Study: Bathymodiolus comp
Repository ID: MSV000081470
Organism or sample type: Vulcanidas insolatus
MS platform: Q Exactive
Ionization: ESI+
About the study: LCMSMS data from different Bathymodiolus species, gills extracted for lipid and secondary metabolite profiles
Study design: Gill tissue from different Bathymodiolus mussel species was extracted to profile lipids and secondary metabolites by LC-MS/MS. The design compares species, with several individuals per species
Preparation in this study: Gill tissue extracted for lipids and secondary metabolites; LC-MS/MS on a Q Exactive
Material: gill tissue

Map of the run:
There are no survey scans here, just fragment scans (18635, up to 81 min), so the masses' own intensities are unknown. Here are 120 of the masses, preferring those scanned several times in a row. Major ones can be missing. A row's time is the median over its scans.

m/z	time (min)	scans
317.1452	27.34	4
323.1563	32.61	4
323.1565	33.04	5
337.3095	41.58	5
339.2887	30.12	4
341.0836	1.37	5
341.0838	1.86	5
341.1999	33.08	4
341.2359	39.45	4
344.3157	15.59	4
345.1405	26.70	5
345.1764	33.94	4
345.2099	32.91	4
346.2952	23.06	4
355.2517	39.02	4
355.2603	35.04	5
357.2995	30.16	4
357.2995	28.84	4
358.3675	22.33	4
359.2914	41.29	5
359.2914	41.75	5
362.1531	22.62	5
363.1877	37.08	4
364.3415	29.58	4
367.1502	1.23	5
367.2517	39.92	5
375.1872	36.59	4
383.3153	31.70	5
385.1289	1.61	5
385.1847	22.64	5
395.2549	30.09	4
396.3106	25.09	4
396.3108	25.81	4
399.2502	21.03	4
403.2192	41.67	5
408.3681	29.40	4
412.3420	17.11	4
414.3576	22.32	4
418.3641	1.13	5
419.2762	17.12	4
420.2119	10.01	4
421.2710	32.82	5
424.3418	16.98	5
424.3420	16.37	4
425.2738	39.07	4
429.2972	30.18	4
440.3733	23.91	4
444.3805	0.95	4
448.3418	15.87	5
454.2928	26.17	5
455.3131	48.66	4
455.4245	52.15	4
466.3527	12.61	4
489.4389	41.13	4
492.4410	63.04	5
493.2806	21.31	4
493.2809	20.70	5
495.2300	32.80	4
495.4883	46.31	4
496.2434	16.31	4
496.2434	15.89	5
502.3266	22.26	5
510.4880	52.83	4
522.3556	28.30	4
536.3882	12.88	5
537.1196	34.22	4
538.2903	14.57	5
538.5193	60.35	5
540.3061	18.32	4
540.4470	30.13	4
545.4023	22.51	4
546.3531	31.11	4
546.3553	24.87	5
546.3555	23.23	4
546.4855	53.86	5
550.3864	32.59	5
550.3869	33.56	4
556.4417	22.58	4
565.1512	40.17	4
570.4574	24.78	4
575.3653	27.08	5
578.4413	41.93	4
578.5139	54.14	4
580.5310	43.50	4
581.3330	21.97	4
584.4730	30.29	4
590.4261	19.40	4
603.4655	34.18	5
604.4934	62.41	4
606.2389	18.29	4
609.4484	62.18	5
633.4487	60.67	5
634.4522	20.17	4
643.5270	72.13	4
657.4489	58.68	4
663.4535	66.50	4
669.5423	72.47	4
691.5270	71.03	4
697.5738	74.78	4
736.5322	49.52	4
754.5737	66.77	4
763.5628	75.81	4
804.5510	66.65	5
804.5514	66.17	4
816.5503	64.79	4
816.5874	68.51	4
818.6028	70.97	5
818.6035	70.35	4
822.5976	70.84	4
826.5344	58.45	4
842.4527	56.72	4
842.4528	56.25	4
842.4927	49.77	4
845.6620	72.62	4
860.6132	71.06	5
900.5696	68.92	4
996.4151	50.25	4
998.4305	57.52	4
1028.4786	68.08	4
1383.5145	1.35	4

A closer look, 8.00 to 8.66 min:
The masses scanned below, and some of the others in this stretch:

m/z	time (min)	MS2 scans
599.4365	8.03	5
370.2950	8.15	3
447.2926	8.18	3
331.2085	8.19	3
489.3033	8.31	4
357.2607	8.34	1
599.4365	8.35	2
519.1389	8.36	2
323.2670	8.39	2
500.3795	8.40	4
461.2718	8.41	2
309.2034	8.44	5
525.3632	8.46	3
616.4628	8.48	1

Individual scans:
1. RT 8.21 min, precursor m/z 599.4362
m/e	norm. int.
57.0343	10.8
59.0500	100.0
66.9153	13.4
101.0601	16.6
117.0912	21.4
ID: Tentatively CC(O)COC(C)COC(C)COC(C)COC(C)COCC(C)OCC(C)OCC(C)OCC(C)OCC(C)O or a related isomer (C30H62O11, [M+H]+). Estimated probability 0.52. Class: Organooxygen compounds.
Assigned peaks:
- 57.0343: C3H5O+
- 59.0500: C3H7O+
- 101.0601: C5H9O2+
- 117.0912: C6H13O2+

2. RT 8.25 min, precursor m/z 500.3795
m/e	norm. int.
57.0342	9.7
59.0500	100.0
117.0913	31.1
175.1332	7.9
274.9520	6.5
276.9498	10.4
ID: Likely PPG (8), CC(O)COC(C)COC(C)COC(C)COC(C)COC(C)COC(C)COC(C)CO (C24H50O9, [M+NH4]+). Estimated probability 0.71.
Assigned peaks:
- 57.0342: C3H5O+
- 59.0500: C3H7O+
- 117.0913: C6H13O2+
- 175.1332: C9H19O3+
Structure candidates for C24H50O9 [M+NH4]+, most likely first:
- PPG (8), CC(O)COC(C)COC(C)COC(C)COC(C)COC(C)COC(C)COC(C)CO, p=0.71
- CC(O)COC(C)COC(C)COC(C)COCC(C)OCC(C)OCC(C)OCC(C)O, p=0.06
- none of these, p=0.23

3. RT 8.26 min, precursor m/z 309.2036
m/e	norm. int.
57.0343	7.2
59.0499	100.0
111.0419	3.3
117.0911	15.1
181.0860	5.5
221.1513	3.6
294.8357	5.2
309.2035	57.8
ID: [M+Na]+ of C16H30O4; best candidate, uncertain: 2,2,4-Trimethyl-1,3-pentadienol diisobutyrate, CC(C)C(=O)OCC(C)(C)C(OC(=O)C(C)C)C(C)C. Estimated probability 0.52.
Assigned peaks:
- 57.0343: C3H5O+
- 59.0499: C3H7O+
- 117.0911: C6H13O2+
- 309.2035: C16H30NaO4+ (precursor)
Structure candidates for C16H30O4 [M+Na]+, most likely first:
- 2,2,4-Trimethyl-1,3-pentadienol diisobutyrate, CC(C)C(=O)OCC(C)(C)C(OC(=O)C(C)C)C(C)C, p=0.52
- none of these, p=0.48

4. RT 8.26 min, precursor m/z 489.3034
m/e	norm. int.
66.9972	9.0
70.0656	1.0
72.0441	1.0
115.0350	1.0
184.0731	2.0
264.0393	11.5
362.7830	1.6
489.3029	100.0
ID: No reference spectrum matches. No formula scored well. Low-mass fragments fit 72.0441 C3H6NO+, 70.0656 C4H8N+.

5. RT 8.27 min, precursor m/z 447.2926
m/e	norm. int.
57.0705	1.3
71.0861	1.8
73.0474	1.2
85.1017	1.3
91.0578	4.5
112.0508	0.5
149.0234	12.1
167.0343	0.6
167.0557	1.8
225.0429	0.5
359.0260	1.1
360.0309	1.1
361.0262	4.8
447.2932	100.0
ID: Composition C21H44NaO8+; not identified further. This ion alone may not settle the call.

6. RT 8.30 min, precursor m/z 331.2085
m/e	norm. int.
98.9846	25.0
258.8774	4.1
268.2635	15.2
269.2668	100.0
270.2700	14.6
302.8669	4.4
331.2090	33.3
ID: Composition C15H32NaO6+; not identified further. This ion alone may not settle the call. Some main peaks are unassigned, so the spectrum may be mixed.

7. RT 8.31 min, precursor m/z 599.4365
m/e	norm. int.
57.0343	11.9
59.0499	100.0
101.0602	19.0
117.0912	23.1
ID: Tentatively CC(O)COC(C)COC(C)COC(C)COC(C)COCC(C)OCC(C)OCC(C)OCC(C)OCC(C)O or a related isomer (C30H62O11, [M+H]+). Estimated probability 0.52. Class: Organooxygen compounds.
Assigned peaks:
- 57.0343: C3H5O+
- 59.0499: C3H7O+
- 101.0602: C5H9O2+
- 117.0912: C6H13O2+

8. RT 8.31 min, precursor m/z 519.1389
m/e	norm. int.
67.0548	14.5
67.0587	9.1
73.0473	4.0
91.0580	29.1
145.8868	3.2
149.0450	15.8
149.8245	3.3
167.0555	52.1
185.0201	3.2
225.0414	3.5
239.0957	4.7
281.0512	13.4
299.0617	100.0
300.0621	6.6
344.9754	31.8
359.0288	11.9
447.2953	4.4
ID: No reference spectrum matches. No formula scored well. Low-mass fragments fit 149.0450 C5H9O5+, 67.0548 C5H7+.

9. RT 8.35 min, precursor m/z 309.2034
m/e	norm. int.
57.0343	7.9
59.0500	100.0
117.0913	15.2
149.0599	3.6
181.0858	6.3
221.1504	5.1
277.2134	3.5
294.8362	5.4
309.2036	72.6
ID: [M+Na]+ of C16H30O4; best candidate, uncertain: 2,2,4-Trimethyl-1,3-pentadienol diisobutyrate, CC(C)C(=O)OCC(C)(C)C(OC(=O)C(C)C)C(C)C. Estimated probability 0.52.
Assigned peaks:
- 57.0343: C3H5O+
- 59.0500: C3H7O+
- 117.0913: C6H13O2+
- 309.2036: C16H30NaO4+ (precursor)
Structure candidates for C16H30O4 [M+Na]+, most likely first:
- 2,2,4-Trimethyl-1,3-pentadienol diisobutyrate, CC(C)C(=O)OCC(C)(C)C(OC(=O)C(C)C)C(C)C, p=0.52
- none of these, p=0.48

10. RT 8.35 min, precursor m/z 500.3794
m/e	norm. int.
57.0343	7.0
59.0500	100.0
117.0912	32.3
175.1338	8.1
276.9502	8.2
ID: Likely PPG (8), CC(O)COC(C)COC(C)COC(C)COC(C)COC(C)COC(C)COC(C)CO (C24H50O9, [M+NH4]+). Estimated probability 0.71. Class: Organooxygen compounds.
Assigned peaks:
- 57.0343: C3H5O+
- 59.0500: C3H7O+
- 117.0912: C6H13O2+
- 175.1338: C9H19O3+
Structure candidates for C24H50O9 [M+NH4]+, most likely first:
- PPG (8), CC(O)COC(C)COC(C)COC(C)COC(C)COC(C)COC(C)COC(C)CO, p=0.71
- CC(O)COC(C)COC(C)COC(C)COCC(C)OCC(C)OCC(C)OCC(C)O, p=0.06
- none of these, p=0.23

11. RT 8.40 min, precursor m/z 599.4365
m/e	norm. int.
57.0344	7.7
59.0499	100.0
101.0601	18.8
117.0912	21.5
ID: Tentatively CC(O)COC(C)COC(C)COC(C)COC(C)COCC(C)OCC(C)OCC(C)OCC(C)OCC(C)O or a related isomer (C30H62O11, [M+H]+). Estimated probability 0.52.
Assigned peaks:
- 57.0344: C3H5O+
- 59.0499: C3H7O+
- 101.0601: C5H9O2+
- 117.0912: C6H13O2+

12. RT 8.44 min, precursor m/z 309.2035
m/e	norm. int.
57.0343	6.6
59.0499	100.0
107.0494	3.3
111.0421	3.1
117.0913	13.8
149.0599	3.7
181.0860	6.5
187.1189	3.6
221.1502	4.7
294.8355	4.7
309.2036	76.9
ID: [M+Na]+ of C16H30O4; best candidate, uncertain: 2,2,4-Trimethyl-1,3-pentadienol diisobutyrate, CC(C)C(=O)OCC(C)(C)C(OC(=O)C(C)C)C(C)C. Estimated probability 0.52.
Assigned peaks:
- 57.0343: C3H5O+
- 59.0499: C3H7O+
- 117.0913: C6H13O2+
- 309.2036: C16H30NaO4+ (precursor)
Structure candidates for C16H30O4 [M+Na]+, most likely first:
- 2,2,4-Trimethyl-1,3-pentadienol diisobutyrate, CC(C)C(=O)OCC(C)(C)C(OC(=O)C(C)C)C(C)C, p=0.52
- none of these, p=0.48

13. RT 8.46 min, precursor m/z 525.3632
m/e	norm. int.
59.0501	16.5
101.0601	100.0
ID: Tentative composition C26H53O10+. Estimated probability 0.82.
Assigned peaks:
- 59.0501: C3H7O+
- 101.0601: C5H9O2+
Structure candidates for C26H52O10 [M+H]+, most likely first:
- CC(=O)OCCCOCCCOCCCOCCCOCCCOCCCOCCCOCCCO, p=0.20
- CCCCCCCOCCOCCOCCOCCOCCOCCOCCOCCC(=O)OCC, p=0.04
- none of these, p=0.76

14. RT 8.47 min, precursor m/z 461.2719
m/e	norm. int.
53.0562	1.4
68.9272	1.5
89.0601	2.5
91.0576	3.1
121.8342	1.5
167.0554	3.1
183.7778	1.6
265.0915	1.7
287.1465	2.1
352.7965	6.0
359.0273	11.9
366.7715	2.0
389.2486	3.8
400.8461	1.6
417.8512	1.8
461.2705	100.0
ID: Likely siloxane background ion. A better scan would help confirm this. Estimated probability 0.93.

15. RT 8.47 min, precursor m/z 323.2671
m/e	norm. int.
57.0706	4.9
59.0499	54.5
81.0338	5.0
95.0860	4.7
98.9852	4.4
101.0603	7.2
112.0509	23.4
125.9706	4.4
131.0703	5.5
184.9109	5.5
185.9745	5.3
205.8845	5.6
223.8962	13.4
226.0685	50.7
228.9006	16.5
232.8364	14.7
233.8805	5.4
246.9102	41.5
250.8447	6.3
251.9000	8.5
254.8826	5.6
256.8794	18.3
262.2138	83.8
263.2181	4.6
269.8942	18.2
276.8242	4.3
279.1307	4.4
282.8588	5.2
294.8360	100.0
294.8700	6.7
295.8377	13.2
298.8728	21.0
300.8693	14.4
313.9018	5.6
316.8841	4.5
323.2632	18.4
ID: Tentative composition C17H36N2NaO2+. Some main peaks are unassigned, so the spectrum may be mixed.

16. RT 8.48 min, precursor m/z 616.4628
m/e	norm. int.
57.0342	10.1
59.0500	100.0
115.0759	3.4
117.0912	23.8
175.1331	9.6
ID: [M+NH4]+ of C30H62O11; best candidate, uncertain: PPG (10), CC(O)COC(C)COC(C)COC(C)COC(C)COC(C)COC(C)COC(C)COC(C)COC(C)CO. Estimated probability 0.58.
Assigned peaks:
- 57.0342: C3H5O+
- 59.0500: C3H7O+
- 117.0912: C6H13O2+
- 175.1331: C9H19O3+
Structure candidates for C30H62O11 [M+NH4]+, most likely first:
- PPG (10), CC(O)COC(C)COC(C)COC(C)COC(C)COC(C)COC(C)COC(C)COC(C)COC(C)CO, p=0.58
- CC(O)COC(C)COC(C)COC(C)COC(C)COCC(C)OCC(C)OCC(C)OCC(C)OCC(C)O, p=0.06
- none of these, p=0.36

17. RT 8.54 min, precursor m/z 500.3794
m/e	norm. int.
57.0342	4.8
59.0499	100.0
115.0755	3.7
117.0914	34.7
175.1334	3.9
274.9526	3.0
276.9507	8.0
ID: Likely PPG (8), CC(O)COC(C)COC(C)COC(C)COC(C)COC(C)COC(C)COC(C)CO (C24H50O9, [M+NH4]+). Estimated probability 0.72. Class: Organooxygen compounds.
Assigned peaks:
- 57.0342: C3H5O+
- 59.0499: C3H7O+
- 117.0914: C6H13O2+
Structure candidates for C24H50O9 [M+NH4]+, most likely first:
- PPG (8), CC(O)COC(C)COC(C)COC(C)COC(C)COC(C)COC(C)COC(C)CO, p=0.72
- CC(O)COC(C)COC(C)COC(C)COCC(C)OCC(C)OCC(C)OCC(C)O, p=0.06
- none of these, p=0.22

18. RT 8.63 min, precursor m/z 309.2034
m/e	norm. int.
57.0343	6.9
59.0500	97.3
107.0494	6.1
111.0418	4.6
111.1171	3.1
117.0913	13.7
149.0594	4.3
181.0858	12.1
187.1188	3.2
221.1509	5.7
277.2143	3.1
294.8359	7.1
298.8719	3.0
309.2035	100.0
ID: [M+Na]+ of C16H30O4; best candidate, uncertain: 2,2,4-Trimethyl-1,3-pentadienol diisobutyrate, CC(C)C(=O)OCC(C)(C)C(OC(=O)C(C)C)C(C)C. Estimated probability 0.52.
Assigned peaks:
- 57.0343: C3H5O+
- 59.0500: C3H7O+
- 107.0494: C7H7O+
- 111.0418: C4H8NaO2+
- 117.0913: C6H13O2+
- 309.2035: C16H30NaO4+ (precursor)
Structure candidates for C16H30O4 [M+Na]+, most likely first:
- 2,2,4-Trimethyl-1,3-pentadienol diisobutyrate, CC(C)C(=O)OCC(C)(C)C(OC(=O)C(C)C)C(C)C, p=0.52
- none of these, p=0.48

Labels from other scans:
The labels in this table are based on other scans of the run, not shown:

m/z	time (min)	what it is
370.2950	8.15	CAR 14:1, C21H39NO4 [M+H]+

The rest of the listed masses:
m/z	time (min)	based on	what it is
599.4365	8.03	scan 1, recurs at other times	tentatively CC(O)COC(C)COC(C)COC(C)COC(C)COCC(C)OCC(C)OCC(C)OCC(C)OCC(C)O or an isomer, C30H62O11 [M+H]+, usually a lab contaminant (perhaps background, or a peak's tail)
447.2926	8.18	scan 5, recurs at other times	probably C21H44NaO8+ (perhaps background, or a peak's tail)
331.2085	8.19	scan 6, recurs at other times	probably C15H32NaO6+ (the spectrum may be mixed) (perhaps background, or a peak's tail)
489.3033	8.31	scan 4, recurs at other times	no label (perhaps background, or a peak's tail)
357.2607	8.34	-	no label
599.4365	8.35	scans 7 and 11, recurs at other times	tentatively CC(O)COC(C)COC(C)COC(C)COC(C)COCC(C)OCC(C)OCC(C)OCC(C)OCC(C)O or an isomer, C30H62O11 [M+H]+, usually a lab contaminant (perhaps background, or a peak's tail)
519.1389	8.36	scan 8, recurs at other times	no label (perhaps background, or a peak's tail)
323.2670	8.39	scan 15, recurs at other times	tentatively C17H36N2NaO2+ (the spectrum may be mixed) (perhaps background, or a peak's tail)
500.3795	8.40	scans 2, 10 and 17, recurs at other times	likely PPG (8), C24H50O9 [M+NH4]+, usually a lab contaminant (perhaps background, or a peak's tail)
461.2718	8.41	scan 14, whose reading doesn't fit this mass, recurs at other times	no label (perhaps background, or a peak's tail)
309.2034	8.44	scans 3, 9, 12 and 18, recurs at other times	tentatively 2,2,4-Trimethyl-1,3-pentadienol diisobutyrate, C16H30O4 [M+Na]+, usually a lab contaminant (perhaps background, or a peak's tail)
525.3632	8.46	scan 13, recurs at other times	tentatively C26H53O10+ (perhaps background, or a peak's tail)
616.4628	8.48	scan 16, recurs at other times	tentatively PPG (10), C30H62O11 [M+NH4]+, usually a lab contaminant (perhaps background, or a peak's tail)